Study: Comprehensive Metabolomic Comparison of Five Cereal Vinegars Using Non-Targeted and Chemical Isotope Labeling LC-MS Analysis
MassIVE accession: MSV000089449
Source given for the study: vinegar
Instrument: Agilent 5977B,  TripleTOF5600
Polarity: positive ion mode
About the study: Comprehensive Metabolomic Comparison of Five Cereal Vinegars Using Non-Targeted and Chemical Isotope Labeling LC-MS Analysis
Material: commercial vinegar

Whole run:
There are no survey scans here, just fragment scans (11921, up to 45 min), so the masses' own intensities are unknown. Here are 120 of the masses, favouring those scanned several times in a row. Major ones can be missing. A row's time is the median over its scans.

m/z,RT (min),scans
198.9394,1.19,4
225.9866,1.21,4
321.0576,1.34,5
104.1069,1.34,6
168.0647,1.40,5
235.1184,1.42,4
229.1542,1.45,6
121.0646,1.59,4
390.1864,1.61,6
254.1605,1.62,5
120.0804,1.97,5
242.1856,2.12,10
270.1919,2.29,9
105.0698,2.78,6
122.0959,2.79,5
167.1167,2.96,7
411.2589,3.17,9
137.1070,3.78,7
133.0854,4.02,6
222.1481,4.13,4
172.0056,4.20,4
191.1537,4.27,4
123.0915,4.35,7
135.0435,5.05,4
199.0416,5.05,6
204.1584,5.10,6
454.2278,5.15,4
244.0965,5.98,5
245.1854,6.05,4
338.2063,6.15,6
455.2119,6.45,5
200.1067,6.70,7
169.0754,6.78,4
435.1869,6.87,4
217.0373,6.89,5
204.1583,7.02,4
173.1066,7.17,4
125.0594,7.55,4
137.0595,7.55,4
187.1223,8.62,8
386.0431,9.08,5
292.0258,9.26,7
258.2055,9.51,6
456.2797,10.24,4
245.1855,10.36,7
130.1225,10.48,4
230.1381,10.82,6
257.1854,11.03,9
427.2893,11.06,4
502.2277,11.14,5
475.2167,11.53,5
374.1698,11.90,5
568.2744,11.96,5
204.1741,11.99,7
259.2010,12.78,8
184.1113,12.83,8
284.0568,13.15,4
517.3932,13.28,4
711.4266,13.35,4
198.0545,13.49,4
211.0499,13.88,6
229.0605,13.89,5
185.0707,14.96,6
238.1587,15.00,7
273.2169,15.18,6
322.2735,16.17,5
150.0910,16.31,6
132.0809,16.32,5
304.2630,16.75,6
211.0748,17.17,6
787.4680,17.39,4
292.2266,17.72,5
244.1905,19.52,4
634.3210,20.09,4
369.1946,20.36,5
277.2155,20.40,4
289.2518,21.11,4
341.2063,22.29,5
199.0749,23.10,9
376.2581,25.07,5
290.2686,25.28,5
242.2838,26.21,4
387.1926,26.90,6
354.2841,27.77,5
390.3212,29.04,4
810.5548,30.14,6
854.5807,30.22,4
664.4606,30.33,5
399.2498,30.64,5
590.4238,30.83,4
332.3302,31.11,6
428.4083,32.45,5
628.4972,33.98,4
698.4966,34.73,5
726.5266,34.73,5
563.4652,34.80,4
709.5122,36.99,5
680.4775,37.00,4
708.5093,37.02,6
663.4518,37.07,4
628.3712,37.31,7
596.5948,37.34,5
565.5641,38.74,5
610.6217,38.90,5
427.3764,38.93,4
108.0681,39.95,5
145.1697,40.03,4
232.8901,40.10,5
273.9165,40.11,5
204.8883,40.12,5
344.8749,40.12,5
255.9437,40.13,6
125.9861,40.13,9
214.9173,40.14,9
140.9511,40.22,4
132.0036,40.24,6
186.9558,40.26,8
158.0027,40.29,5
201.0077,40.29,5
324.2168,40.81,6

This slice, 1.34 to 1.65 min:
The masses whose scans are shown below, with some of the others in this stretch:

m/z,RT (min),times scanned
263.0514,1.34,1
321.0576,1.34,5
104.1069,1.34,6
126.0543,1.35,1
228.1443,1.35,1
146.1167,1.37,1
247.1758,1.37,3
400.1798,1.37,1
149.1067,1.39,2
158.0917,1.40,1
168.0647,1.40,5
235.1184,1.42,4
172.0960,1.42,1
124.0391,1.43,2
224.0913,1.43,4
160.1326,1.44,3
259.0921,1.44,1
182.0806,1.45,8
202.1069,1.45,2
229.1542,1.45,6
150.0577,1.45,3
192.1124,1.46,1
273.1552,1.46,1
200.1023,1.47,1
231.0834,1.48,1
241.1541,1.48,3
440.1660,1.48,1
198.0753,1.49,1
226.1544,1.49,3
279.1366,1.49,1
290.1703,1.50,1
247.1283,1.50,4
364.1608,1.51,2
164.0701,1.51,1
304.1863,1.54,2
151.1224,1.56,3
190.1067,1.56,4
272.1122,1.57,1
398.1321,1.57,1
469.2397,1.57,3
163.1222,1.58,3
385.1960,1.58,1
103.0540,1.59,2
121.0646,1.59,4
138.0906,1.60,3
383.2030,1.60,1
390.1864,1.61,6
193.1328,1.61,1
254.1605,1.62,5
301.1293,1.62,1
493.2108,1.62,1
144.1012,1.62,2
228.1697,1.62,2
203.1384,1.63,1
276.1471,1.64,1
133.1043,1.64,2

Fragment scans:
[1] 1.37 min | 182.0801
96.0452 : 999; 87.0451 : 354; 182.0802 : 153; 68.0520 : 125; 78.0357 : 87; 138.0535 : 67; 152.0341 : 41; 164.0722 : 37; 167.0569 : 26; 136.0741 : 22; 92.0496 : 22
The ion is C9H12NO3+. (p = 1.00).
Chance of each structure for C9H11NO3 [M+H]+:
4-(4-oxo-1-pyridinyl)butanoic acid, O=C(O)CCCn1ccc(=O)cc1: 6%
4-(2-oxo-1-pyridinyl)butanoic acid, O=C(O)CCCn1ccccc1=O: 4%
O=C([O-])CCC[n+]1cccc(O)c1 (in silico): 4%
other: 86%
Peak formulas, by exact mass:
m/z 182.0802 C9H12NO3+ precursor
m/z 152.0341 C7H6NO3+ (loss of C2H6)
m/z 96.0452 C5H6NO+ (loss of C4H6O2)
m/z 87.0451 C4H7O2+ (loss of C5H5NO)

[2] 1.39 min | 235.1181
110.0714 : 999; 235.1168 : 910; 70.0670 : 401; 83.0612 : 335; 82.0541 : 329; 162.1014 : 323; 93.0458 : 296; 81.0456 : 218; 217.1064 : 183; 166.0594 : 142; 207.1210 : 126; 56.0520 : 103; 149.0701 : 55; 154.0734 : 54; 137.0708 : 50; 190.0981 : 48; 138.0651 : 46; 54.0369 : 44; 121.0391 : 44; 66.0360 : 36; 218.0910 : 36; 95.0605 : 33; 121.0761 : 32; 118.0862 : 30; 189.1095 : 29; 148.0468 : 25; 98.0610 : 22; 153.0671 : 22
[M+H]+, C11H14N4O2, O=C1NC(Cc2cnc[nH]2)C(=O)N2CCCC12, Cyclo(his-pro) [level 2].
Peak formulas, by exact mass:
m/z 235.1168 C11H15N4O2+ precursor
m/z 190.0981 C10H12N3O+ (loss of CH3NO)
m/z 149.0701 C8H9N2O+ (loss of C3H6N2O)
m/z 137.0708 C7H9N2O+ (loss of C4H6N2O)
m/z 121.0761 C7H9N2+ (loss of C4H6N2O2)
m/z 121.0391 C6H5N2O+ (loss of C5H10N2O)
m/z 110.0714 C5H8N3+ (loss of C6H7NO2)
m/z 98.0610 C5H8NO+ (loss of C6H7N3O)
m/z 95.0605 C5H7N2+ (loss of C6H8N2O2)
m/z 93.0458 C5H5N2+ (loss of C6H10N2O2)
m/z 83.0612 C4H7N2+ (loss of C7H8N2O2)
m/z 81.0456 C4H5N2+ (loss of C7H10N2O2)

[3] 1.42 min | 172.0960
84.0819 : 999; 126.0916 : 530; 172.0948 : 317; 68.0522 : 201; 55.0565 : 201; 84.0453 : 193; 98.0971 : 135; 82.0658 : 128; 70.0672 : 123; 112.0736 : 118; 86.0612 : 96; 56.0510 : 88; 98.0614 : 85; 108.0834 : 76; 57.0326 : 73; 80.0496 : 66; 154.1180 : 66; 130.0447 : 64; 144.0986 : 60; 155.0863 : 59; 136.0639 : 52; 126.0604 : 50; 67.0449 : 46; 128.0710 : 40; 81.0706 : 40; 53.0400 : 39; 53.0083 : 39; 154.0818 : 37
Likely formula C8H13NO3 ([M+H]+, ion C8H14NO3+). (p = 0.96).
Peak formulas, by exact mass:
m/z 128.0710 C6H10NO2+ (loss of C2H4O)
m/z 126.0916 C7H12NO+ (loss of CH2O2)
m/z 98.0971 C6H12N+ (loss of C2H2O3)
m/z 86.0612 C4H8NO+ (loss of C4H6O2)
m/z 84.0819 C5H10N+ (loss of C3H4O3)
m/z 84.0453 C4H6NO+ (loss of C4H8O2)
m/z 82.0658 C5H8N+ (loss of C3H6O3)
m/z 80.0496 C5H6N+ (loss of C3H8O3)
m/z 57.0326 C3H5O+ (loss of C5H9NO2)

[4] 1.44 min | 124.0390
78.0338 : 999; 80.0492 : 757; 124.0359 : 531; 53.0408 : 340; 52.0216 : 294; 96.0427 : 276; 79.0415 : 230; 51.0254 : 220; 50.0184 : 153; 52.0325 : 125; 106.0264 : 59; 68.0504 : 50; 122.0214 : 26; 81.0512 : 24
nicotinic acid, C6H5NO2, [M+H]+, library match (level 2). SMILES O=C(O)c1cccnc1.
Peak formulas, by exact mass:
m/z 80.0492 C5H6N+ (loss of CO2)
m/z 79.0415 C5H5N+•
m/z 78.0338 C5H4N+ (loss of CH2O2)
m/z 68.0504 C4H6N+ (loss of C2O2)

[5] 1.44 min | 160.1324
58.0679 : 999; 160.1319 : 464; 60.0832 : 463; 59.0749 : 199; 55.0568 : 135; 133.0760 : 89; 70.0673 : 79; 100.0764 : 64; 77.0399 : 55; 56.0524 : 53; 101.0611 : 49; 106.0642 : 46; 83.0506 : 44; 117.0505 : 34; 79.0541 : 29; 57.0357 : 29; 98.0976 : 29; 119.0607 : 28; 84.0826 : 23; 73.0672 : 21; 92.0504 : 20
The ion is C8H18NO2+. Some main peaks are unassigned, so the spectrum may be mixed.

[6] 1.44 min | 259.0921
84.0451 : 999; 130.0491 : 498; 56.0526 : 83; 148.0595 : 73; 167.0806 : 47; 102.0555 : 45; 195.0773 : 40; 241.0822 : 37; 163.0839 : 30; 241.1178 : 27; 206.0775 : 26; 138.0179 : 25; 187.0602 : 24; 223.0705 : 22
Tentatively Glu-glu, NC(CCC(=O)O)C(=O)NC(CCC(=O)O)C(=O)O or a related isomer (C10H16N2O7, [M+H-H2O]+). (p = 0.52). Class: Carboxylic acids and derivatives.
Peak formulas, by exact mass:
m/z 167.0806 C8H11N2O2+ (loss of C2H4O4)
m/z 148.0595 C5H10NO4+ (loss of C5H5NO2)
m/z 130.0491 C5H8NO3+ (loss of C5H7NO3)
m/z 102.0555 C4H8NO2+ (loss of C6H7NO4)
m/z 84.0451 C4H6NO+ (loss of C6H9NO5)

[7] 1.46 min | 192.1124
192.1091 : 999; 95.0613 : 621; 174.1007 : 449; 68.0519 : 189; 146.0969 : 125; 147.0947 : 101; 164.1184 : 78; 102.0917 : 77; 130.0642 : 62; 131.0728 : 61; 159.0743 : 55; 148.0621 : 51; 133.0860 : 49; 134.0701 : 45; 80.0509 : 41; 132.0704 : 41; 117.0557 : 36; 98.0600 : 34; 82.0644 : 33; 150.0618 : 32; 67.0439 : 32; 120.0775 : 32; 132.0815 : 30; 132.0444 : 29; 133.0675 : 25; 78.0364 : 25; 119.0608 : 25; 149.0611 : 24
Mass differences fit CO to 164.1184. Fragments with one fitting formula: 146.0969 C10H12N+, 95.0613 C5H7N2+. No confident formula. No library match.

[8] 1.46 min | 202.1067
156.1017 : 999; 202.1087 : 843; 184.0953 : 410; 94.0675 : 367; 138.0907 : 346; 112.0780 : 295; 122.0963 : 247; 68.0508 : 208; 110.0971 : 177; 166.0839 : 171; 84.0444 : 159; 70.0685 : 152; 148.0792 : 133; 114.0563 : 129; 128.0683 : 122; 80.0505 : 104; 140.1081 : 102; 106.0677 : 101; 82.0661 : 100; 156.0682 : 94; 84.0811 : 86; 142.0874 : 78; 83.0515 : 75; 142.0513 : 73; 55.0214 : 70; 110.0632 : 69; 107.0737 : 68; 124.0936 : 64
Ion formula probably C9H16NO4+. The call may need more than this one scan. (p = 0.80).
Peak formulas, by exact mass:
m/z 202.1087 C9H16NO4+ precursor
m/z 156.1017 C8H14NO2+ (loss of CH2O2)
m/z 142.0874 C7H12NO2+ (loss of C2H4O2)
m/z 140.1081 C8H14NO+ (loss of CH2O3)
m/z 138.0907 C8H12NO+ (loss of CH2O2 + H2O)
m/z 122.0963 C8H12N+ (loss of CH4O4)
m/z 110.0971 C7H12N+ (loss of C2H4O4)
m/z 84.0811 C5H10N+ (loss of C4H6O4)
m/z 84.0444 C4H6NO+ (loss of C5H10O3)
m/z 82.0661 C5H8N+ (loss of C4H8O4)
m/z 80.0505 C5H6N+ (loss of C4H10O4)

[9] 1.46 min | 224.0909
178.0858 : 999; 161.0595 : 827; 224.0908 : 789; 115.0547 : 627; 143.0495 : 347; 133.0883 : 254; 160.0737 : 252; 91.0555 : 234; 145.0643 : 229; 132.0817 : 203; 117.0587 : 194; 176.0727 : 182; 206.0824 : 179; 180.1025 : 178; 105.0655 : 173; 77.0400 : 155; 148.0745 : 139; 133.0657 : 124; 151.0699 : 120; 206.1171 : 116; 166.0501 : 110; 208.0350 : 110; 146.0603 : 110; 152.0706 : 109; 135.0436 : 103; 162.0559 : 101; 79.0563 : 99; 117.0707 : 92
Likely formula C11H13NO4 ([M+H]+, ion C11H14NO4+). (p = 0.92).
Chance of each structure for C11H13NO4 [M+H]+:
CC1(C(=O)O)NCCc2cc(O)c(O)cc21: 33%
CC1NC(C(=O)O)Cc2cc(O)c(O)cc21: 17%
other: 50%
Peak formulas, by exact mass:
m/z 224.0908 C11H14NO4+ precursor
m/z 206.0824 C11H12NO3+ (loss of H2O)
m/z 180.1025 C10H14NO2+ (loss of CO2)
m/z 178.0858 C10H12NO2+ (loss of CH2O2)
m/z 166.0501 C8H8NO3+ (loss of C3H6O)
m/z 162.0559 C9H8NO2+ (loss of C2H6O2)
m/z 161.0595 C10H9O2+ (loss of CH5NO2)
m/z 152.0706 C8H10NO2+ (loss of C3H4O2)
m/z 146.0603 C9H8NO+ (loss of C2H6O3)
m/z 145.0643 C10H9O+ (loss of CH5NO3)
m/z 143.0495 C10H7O+
m/z 135.0436 C8H7O2+ (loss of C3H7NO2)
m/z 133.0883 C9H11N+•
m/z 133.0657 C9H9O+ (loss of C2H5NO3)
m/z 132.0817 C9H10N+ (loss of C2H4O4)
m/z 117.0707 C9H9+ (loss of C2H5NO4)
m/z 115.0547 C9H7+ (loss of C2H7NO4)

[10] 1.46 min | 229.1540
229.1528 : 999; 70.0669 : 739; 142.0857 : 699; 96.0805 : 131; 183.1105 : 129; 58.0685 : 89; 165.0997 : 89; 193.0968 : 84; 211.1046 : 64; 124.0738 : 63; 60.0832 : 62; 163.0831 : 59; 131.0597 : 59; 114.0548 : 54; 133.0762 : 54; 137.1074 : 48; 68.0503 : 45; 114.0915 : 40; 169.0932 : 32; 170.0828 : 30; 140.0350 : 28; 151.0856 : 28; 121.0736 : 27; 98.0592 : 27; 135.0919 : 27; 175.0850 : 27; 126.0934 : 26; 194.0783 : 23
Fragments with one fitting formula: 137.1074 C8H13N2+, 114.0548 C5H8NO2+, 96.0805 C6H10N+, 68.0503 C4H6N+. No confident formula. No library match.

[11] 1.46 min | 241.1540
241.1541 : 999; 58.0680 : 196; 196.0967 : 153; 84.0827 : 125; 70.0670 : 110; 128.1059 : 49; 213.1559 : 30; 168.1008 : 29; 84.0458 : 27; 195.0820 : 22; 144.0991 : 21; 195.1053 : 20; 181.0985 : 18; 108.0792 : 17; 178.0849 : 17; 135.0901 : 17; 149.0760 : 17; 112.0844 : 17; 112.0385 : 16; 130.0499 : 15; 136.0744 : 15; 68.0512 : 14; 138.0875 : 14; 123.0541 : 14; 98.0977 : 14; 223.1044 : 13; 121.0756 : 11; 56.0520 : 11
Ion formula probably C12H21N2O3+. The call may need more than this one scan.

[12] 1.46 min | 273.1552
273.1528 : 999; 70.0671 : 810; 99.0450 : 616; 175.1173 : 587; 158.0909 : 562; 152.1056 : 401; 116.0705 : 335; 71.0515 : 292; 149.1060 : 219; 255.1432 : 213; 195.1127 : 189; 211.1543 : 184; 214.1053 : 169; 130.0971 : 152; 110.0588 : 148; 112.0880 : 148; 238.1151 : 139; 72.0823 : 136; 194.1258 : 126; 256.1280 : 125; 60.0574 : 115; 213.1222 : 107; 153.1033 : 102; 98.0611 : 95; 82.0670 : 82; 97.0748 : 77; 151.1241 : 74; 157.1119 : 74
Fragments with one fitting formula: 153.1033 C8H13N2O+, 130.0971 C5H12N3O+, 116.0705 C5H10NO2+, 98.0611 C5H8NO+. No confident formula. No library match.

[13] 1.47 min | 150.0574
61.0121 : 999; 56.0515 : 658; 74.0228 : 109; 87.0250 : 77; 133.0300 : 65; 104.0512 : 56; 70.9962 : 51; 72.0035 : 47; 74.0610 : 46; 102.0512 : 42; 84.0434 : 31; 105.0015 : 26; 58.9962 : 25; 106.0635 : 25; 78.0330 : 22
The ion is C5H12NO2S+. A better scan would help confirm this.

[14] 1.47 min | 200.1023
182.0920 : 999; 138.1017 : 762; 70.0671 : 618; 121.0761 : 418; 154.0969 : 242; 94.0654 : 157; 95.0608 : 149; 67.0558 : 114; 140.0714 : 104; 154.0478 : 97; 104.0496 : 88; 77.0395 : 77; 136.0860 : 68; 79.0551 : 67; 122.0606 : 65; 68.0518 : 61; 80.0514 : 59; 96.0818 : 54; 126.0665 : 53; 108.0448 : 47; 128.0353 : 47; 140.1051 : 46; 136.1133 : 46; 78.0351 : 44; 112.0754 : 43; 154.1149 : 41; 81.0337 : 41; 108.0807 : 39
The ion is C8H14N3O3+. (p = 0.99).
Peak formulas, by exact mass:
m/z 182.0920 C8H12N3O2+ (loss of H2O)
m/z 154.0969 C7H12N3O+ (loss of CH2O2)
m/z 140.0714 C7H10NO2+ (loss of CH4N2O)
m/z 138.1017 C7H12N3+ (loss of CH2O3)
m/z 136.0860 C7H10N3+ (loss of CH2O2 + H2O)
m/z 128.0353 C5H6NO3+ (loss of C3H8N2)
m/z 126.0665 C5H8N3O+ (loss of C3H6O2)
m/z 122.0606 C7H8NO+ (loss of CH6N2O2)
m/z 121.0761 C7H9N2+ (loss of CH5NO3)
m/z 112.0754 C6H10NO+ (loss of C2H4N2O2)
m/z 108.0448 C6H6NO+ (loss of C2H8N2O2)
m/z 104.0496 C7H6N+
m/z 96.0818 C6H10N+ (loss of C2H4N2O3)
m/z 95.0608 C5H7N2+ (loss of C3H7NO3)
m/z 94.0654 C6H8N+ (loss of C2H6N2O3)
m/z 81.0337 C5H5O+ (loss of C3H9N3O2)
m/z 79.0551 C6H7+ (loss of C2H7N3O3)
m/z 77.0395 C6H5+ (loss of C2H9N3O3)

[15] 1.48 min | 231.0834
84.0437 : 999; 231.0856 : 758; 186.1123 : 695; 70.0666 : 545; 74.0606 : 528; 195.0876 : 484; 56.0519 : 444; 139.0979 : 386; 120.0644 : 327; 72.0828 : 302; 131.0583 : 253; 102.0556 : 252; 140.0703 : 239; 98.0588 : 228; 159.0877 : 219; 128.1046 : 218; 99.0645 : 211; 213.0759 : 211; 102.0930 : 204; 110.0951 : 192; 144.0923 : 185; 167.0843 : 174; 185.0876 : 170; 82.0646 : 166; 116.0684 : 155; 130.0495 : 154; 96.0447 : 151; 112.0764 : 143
Fragments with one fitting formula: 82.0646 C5H8N+. No confident formula. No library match.

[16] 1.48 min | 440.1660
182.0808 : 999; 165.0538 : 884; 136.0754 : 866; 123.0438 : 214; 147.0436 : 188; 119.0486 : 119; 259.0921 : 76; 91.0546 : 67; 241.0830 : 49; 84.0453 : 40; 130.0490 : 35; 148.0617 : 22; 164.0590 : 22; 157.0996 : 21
Likely formula C19H25N3O9 ([M+H]+, ion C19H26N3O9+). (p = 0.98).
Chance of each structure for C19H25N3O9 [M+H]+:
Glu-Glu-Tyr, NC(CCC(=O)O)C(=O)NC(CCC(=O)O)C(=O)NC(Cc1ccc(O)cc1)C(=O)O: 43%
other: 57%
Peak formulas, by exact mass:
m/z 259.0921 C10H15N2O6+ (loss of C9H11NO3)
m/z 241.0830 C10H13N2O5+ (loss of C9H13NO4)
m/z 182.0808 C9H12NO3+
m/z 165.0538 C9H9O3+
m/z 147.0436 C9H7O2+
m/z 136.0754 C8H10NO+
m/z 123.0438 C7H7O2+
m/z 119.0486 C8H7O+
m/z 91.0546 C7H7+
m/z 84.0453 C4H6NO+

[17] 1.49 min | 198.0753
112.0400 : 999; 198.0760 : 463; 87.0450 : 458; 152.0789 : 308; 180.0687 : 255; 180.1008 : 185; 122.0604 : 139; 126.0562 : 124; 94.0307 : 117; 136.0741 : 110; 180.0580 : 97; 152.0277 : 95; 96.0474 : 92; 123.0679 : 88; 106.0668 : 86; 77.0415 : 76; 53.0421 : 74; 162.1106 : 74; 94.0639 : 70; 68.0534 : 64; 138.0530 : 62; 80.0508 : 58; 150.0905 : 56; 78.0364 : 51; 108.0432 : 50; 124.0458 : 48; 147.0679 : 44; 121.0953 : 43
Likely formula C9H11NO4 ([M+H]+, ion C9H12NO4+). (p = 0.77).
Chance of each structure for C9H11NO4 [M+H]+:
CC(O)C1C(=O)N2C(C(=O)O)=CCC12: 20%
alapyridaine, CC(C(=O)[O-])[n+]1cc(O)ccc1CO: 6%
CC(O)OC(=O)C1=CCC2CC(=O)N12: 4%
other: 70%
Peak formulas, by exact mass:
m/z 198.0760 C9H12NO4+ precursor
m/z 122.0604 C7H8NO+ (loss of C2H4O3)
m/z 112.0400 C5H6NO2+ (loss of C4H6O2)
m/z 87.0450 C4H7O2+ (loss of C5H5NO2)

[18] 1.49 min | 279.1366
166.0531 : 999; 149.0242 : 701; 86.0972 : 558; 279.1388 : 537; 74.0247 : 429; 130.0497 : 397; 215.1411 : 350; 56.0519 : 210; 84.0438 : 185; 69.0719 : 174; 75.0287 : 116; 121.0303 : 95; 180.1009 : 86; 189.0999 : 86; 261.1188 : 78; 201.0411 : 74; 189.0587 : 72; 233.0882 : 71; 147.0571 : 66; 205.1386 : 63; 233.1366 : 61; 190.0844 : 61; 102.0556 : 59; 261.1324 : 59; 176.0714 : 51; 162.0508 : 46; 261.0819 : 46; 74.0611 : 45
Likely formula C11H22N2O4S ([M+H]+, ion C11H23N2O4S+). (p = 0.94).
Chance of each structure for C11H22N2O4S [M+H]+:
Ile-Met(O), CCC(C)C(N)C(=O)NC(CC[S+](C)[O-])C(=O)O: 32%
CC(C)CC(N)C(=O)NC(CCS(C)=O)C(=O)O: 9%
other: 59%
Peak formulas, by exact mass:
m/z 279.1388 C11H23N2O4S+ precursor
m/z 189.0587 C8H13O3S+ (loss of C3H10N2O)
m/z 180.1009 C10H14NO2+
m/z 166.0531 C5H12NO3S+ (loss of C6H11NO)
m/z 149.0242 C8H5O3+
m/z 130.0497 C5H8NO3+ (loss of C6H15NOS)
m/z 102.0556 C4H8NO2+ (loss of C7H15NO2S)
m/z 86.0972 C5H12N+ (loss of C6H11NO4S)
m/z 84.0438 C4H6NO+ (loss of C7H17NO3S)
m/z 74.0611 C3H8NO+
m/z 74.0247 C2H4NO2+

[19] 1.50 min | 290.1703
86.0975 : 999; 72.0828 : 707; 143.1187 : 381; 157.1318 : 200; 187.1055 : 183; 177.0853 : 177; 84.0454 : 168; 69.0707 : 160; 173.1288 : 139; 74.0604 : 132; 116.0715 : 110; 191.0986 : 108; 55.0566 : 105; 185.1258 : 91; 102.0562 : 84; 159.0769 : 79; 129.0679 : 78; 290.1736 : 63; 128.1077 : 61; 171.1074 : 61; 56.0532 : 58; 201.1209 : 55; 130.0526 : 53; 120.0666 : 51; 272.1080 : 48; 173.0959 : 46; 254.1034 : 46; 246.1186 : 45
Fragments with one fitting formula: 143.1187 C7H15N2O+, 128.1077 C7H14NO+, 116.0715 C5H10NO2+, 86.0975 C5H12N+, 84.0454 C4H6NO+, 74.0604 C3H8NO+, 69.0707 C5H9+. No confident formula. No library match.

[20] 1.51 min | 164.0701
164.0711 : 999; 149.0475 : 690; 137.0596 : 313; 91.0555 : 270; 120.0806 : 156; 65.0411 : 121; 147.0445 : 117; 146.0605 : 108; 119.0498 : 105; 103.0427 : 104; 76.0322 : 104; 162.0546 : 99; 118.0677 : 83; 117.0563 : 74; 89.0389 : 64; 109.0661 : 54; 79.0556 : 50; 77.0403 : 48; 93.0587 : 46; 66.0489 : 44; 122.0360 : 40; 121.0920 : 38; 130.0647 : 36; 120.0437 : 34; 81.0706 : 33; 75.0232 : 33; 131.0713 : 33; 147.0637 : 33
Likely formula C9H9NO2 ([M+H]+, ion C9H10NO2+). (p = 0.81).
Chance of each structure for C9H9NO2 [M+H]+:
3,4-dihydroisoquinoline-6,7-diol, Oc1cc2c(cc1O)CCN=C2: 28%
3,4-dihydroisoquinoline-7,8-diol, Oc1ccc2c(c1O)C=NCC2: 6%
other: 66%
Peak formulas, by exact mass:
m/z 164.0711 C9H10NO2+ precursor
m/z 149.0475 C8H7NO2+•
m/z 147.0445 C9H7O2+ (loss of NH3)
m/z 146.0605 C9H8NO+ (loss of H2O)
m/z 137.0596 C8H9O2+ (loss of HCN)
m/z 120.0806 C8H10N+ (loss of CO2)
m/z 120.0437 C7H6NO+ (loss of C2H4O)
m/z 119.0498 C8H7O+ (loss of CH3NO)
m/z 117.0563 C8H7N+•
m/z 103.0427 C7H5N+•
m/z 89.0389 C7H5+ (loss of C2H5NO2)
m/z 81.0706 C6H9+ (loss of C3HNO2)

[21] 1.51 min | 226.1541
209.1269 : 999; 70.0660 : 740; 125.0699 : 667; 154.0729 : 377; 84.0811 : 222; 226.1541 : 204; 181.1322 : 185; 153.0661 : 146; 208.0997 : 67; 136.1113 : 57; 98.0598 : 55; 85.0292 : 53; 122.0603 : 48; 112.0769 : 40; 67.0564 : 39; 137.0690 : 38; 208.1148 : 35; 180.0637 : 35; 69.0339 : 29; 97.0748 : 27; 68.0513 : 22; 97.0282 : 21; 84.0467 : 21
Likely formula C11H19N3O2 ([M+H]+, ion C11H20N3O2+). (p = 0.81).
Peak formulas, by exact mass:
m/z 226.1541 C11H20N3O2+ precursor
m/z 154.0729 C7H10N2O2+•
m/z 153.0661 C7H9N2O2+ (loss of C4H11N)
m/z 136.1113 C9H14N+ (loss of C2H6N2O2)
m/z 125.0699 C6H9N2O+ (loss of C5H11NO)
m/z 122.0603 C7H8NO+ (loss of C4H12N2O)
m/z 98.0598 C5H8NO+ (loss of C6H12N2O)
m/z 85.0292 C4H5O2+ (loss of C7H15N3)
m/z 84.0811 C5H10N+ (loss of C6H10N2O2)
m/z 70.0660 C4H8N+ (loss of C7H12N2O2)

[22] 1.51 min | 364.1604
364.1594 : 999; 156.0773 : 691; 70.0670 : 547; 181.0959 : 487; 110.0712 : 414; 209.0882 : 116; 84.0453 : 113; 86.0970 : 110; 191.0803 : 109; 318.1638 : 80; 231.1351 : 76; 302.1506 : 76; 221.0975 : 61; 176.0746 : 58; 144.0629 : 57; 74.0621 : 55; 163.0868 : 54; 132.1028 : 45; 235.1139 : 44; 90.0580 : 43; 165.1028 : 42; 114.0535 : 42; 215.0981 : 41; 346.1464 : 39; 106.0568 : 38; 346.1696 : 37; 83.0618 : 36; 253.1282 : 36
Likely formula C16H21N5O5 ([M+H]+, ion C16H22N5O5+). (p = 0.86).
Chance of each structure:
O=C1CCC(C(=O)N2CCCC2C(=O)NC(Cc2cnc[nH]2)C(=O)O)N1 as [M+H]+ (in silico): 17%
NC(CCC(=O)O)C(=O)N1CCCC1C(=O)NC(Cc1cnc[nH]1)C(=O)O as [M+H-H2O]+: 8%
O=C1CCC(C(=O)NC(CC2C=NC=N2)C(=O)N2CCCC2C(=O)O)N1 as [M+H]+: 3%
other: 72%
Peak formulas, by exact mass:
m/z 364.1594 C16H22N5O5+ precursor
m/z 253.1282 C11H17N4O3+ (loss of C5H5NO2)
m/z 231.1351 C10H19N2O4+ (loss of C6H3N3O)
m/z 209.0882 C5H13N4O5+ (loss of C11H9N)
m/z 165.1028 C9H13N2O+ (loss of C7H9N3O4)
m/z 163.0868 C9H11N2O+
m/z 156.0773 C6H10N3O2+
m/z 132.1028 C6H14NO2+
m/z 110.0712 C5H8N3+
m/z 86.0970 C5H12N+
m/z 84.0453 C4H6NO+

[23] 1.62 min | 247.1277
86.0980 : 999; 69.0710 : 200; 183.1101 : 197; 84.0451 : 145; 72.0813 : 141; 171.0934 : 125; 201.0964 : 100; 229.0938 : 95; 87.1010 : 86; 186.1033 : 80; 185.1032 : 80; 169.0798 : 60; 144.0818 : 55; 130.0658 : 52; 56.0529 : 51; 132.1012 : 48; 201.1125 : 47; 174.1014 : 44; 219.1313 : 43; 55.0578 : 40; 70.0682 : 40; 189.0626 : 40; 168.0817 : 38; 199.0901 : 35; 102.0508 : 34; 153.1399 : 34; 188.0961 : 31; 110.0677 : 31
Ion formula probably C10H19N2O5+. A better scan would help confirm this. Some main peaks are unassigned, so the spectrum may be mixed.

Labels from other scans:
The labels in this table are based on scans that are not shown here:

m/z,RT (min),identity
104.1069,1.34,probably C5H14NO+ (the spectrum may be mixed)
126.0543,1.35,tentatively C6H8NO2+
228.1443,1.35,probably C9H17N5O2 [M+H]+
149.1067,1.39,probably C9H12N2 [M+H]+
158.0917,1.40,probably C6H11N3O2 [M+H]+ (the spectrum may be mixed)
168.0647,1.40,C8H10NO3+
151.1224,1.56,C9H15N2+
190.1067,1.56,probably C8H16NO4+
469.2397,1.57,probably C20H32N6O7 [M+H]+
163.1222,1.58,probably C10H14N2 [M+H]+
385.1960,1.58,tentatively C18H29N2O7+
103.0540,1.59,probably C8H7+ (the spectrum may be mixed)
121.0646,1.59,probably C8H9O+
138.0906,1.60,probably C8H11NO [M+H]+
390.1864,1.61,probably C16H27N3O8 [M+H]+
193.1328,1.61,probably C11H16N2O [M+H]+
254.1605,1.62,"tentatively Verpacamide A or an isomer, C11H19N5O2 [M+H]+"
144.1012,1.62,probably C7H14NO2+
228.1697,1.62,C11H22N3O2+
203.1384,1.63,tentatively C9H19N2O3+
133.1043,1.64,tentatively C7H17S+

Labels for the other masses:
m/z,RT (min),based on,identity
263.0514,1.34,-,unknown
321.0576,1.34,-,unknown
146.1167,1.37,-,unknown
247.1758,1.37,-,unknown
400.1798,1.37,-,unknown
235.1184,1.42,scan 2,"putatively Cyclo(his-pro), C11H14N4O2 [M+H]+"
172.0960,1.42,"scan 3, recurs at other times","probably C8H13NO3 [M+H]+ (perhaps background, or a peak's tail)"
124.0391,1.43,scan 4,"putatively nicotinic acid, C6H5NO2 [M+H]+"
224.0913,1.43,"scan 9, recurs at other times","probably C11H13NO4 [M+H]+ (perhaps background, or a peak's tail)"
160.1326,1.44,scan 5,probably C8H18NO2+ (the spectrum may be mixed)
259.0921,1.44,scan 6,"tentatively Glu-glu or an isomer, C10H16N2O7 [M+H-H2O]+"
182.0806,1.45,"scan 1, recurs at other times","C9H12NO3+ (perhaps background, or a peak's tail)"
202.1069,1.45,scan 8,tentatively C9H16NO4+
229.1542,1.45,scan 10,unknown
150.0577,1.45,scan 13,probably C5H12NO2S+
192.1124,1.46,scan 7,unknown
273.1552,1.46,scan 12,unknown
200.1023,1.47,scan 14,C8H14N3O3+
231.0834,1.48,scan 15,unknown
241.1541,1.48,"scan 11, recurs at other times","tentatively C12H21N2O3+ (perhaps background, or a peak's tail)"
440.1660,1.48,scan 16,probably C19H25N3O9 [M+H]+
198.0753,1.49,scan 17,probably C9H11NO4 [M+H]+
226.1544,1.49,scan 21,probably C11H19N3O2 [M+H]+
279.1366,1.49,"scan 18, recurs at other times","probably C11H22N2O4S [M+H]+ (perhaps background, or a peak's tail)"
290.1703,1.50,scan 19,unknown
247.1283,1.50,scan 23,tentatively C10H19N2O5+ (the spectrum may be mixed)
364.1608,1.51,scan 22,probably C16H21N5O5 [M+H]+
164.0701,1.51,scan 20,probably C9H9NO2 [M+H]+
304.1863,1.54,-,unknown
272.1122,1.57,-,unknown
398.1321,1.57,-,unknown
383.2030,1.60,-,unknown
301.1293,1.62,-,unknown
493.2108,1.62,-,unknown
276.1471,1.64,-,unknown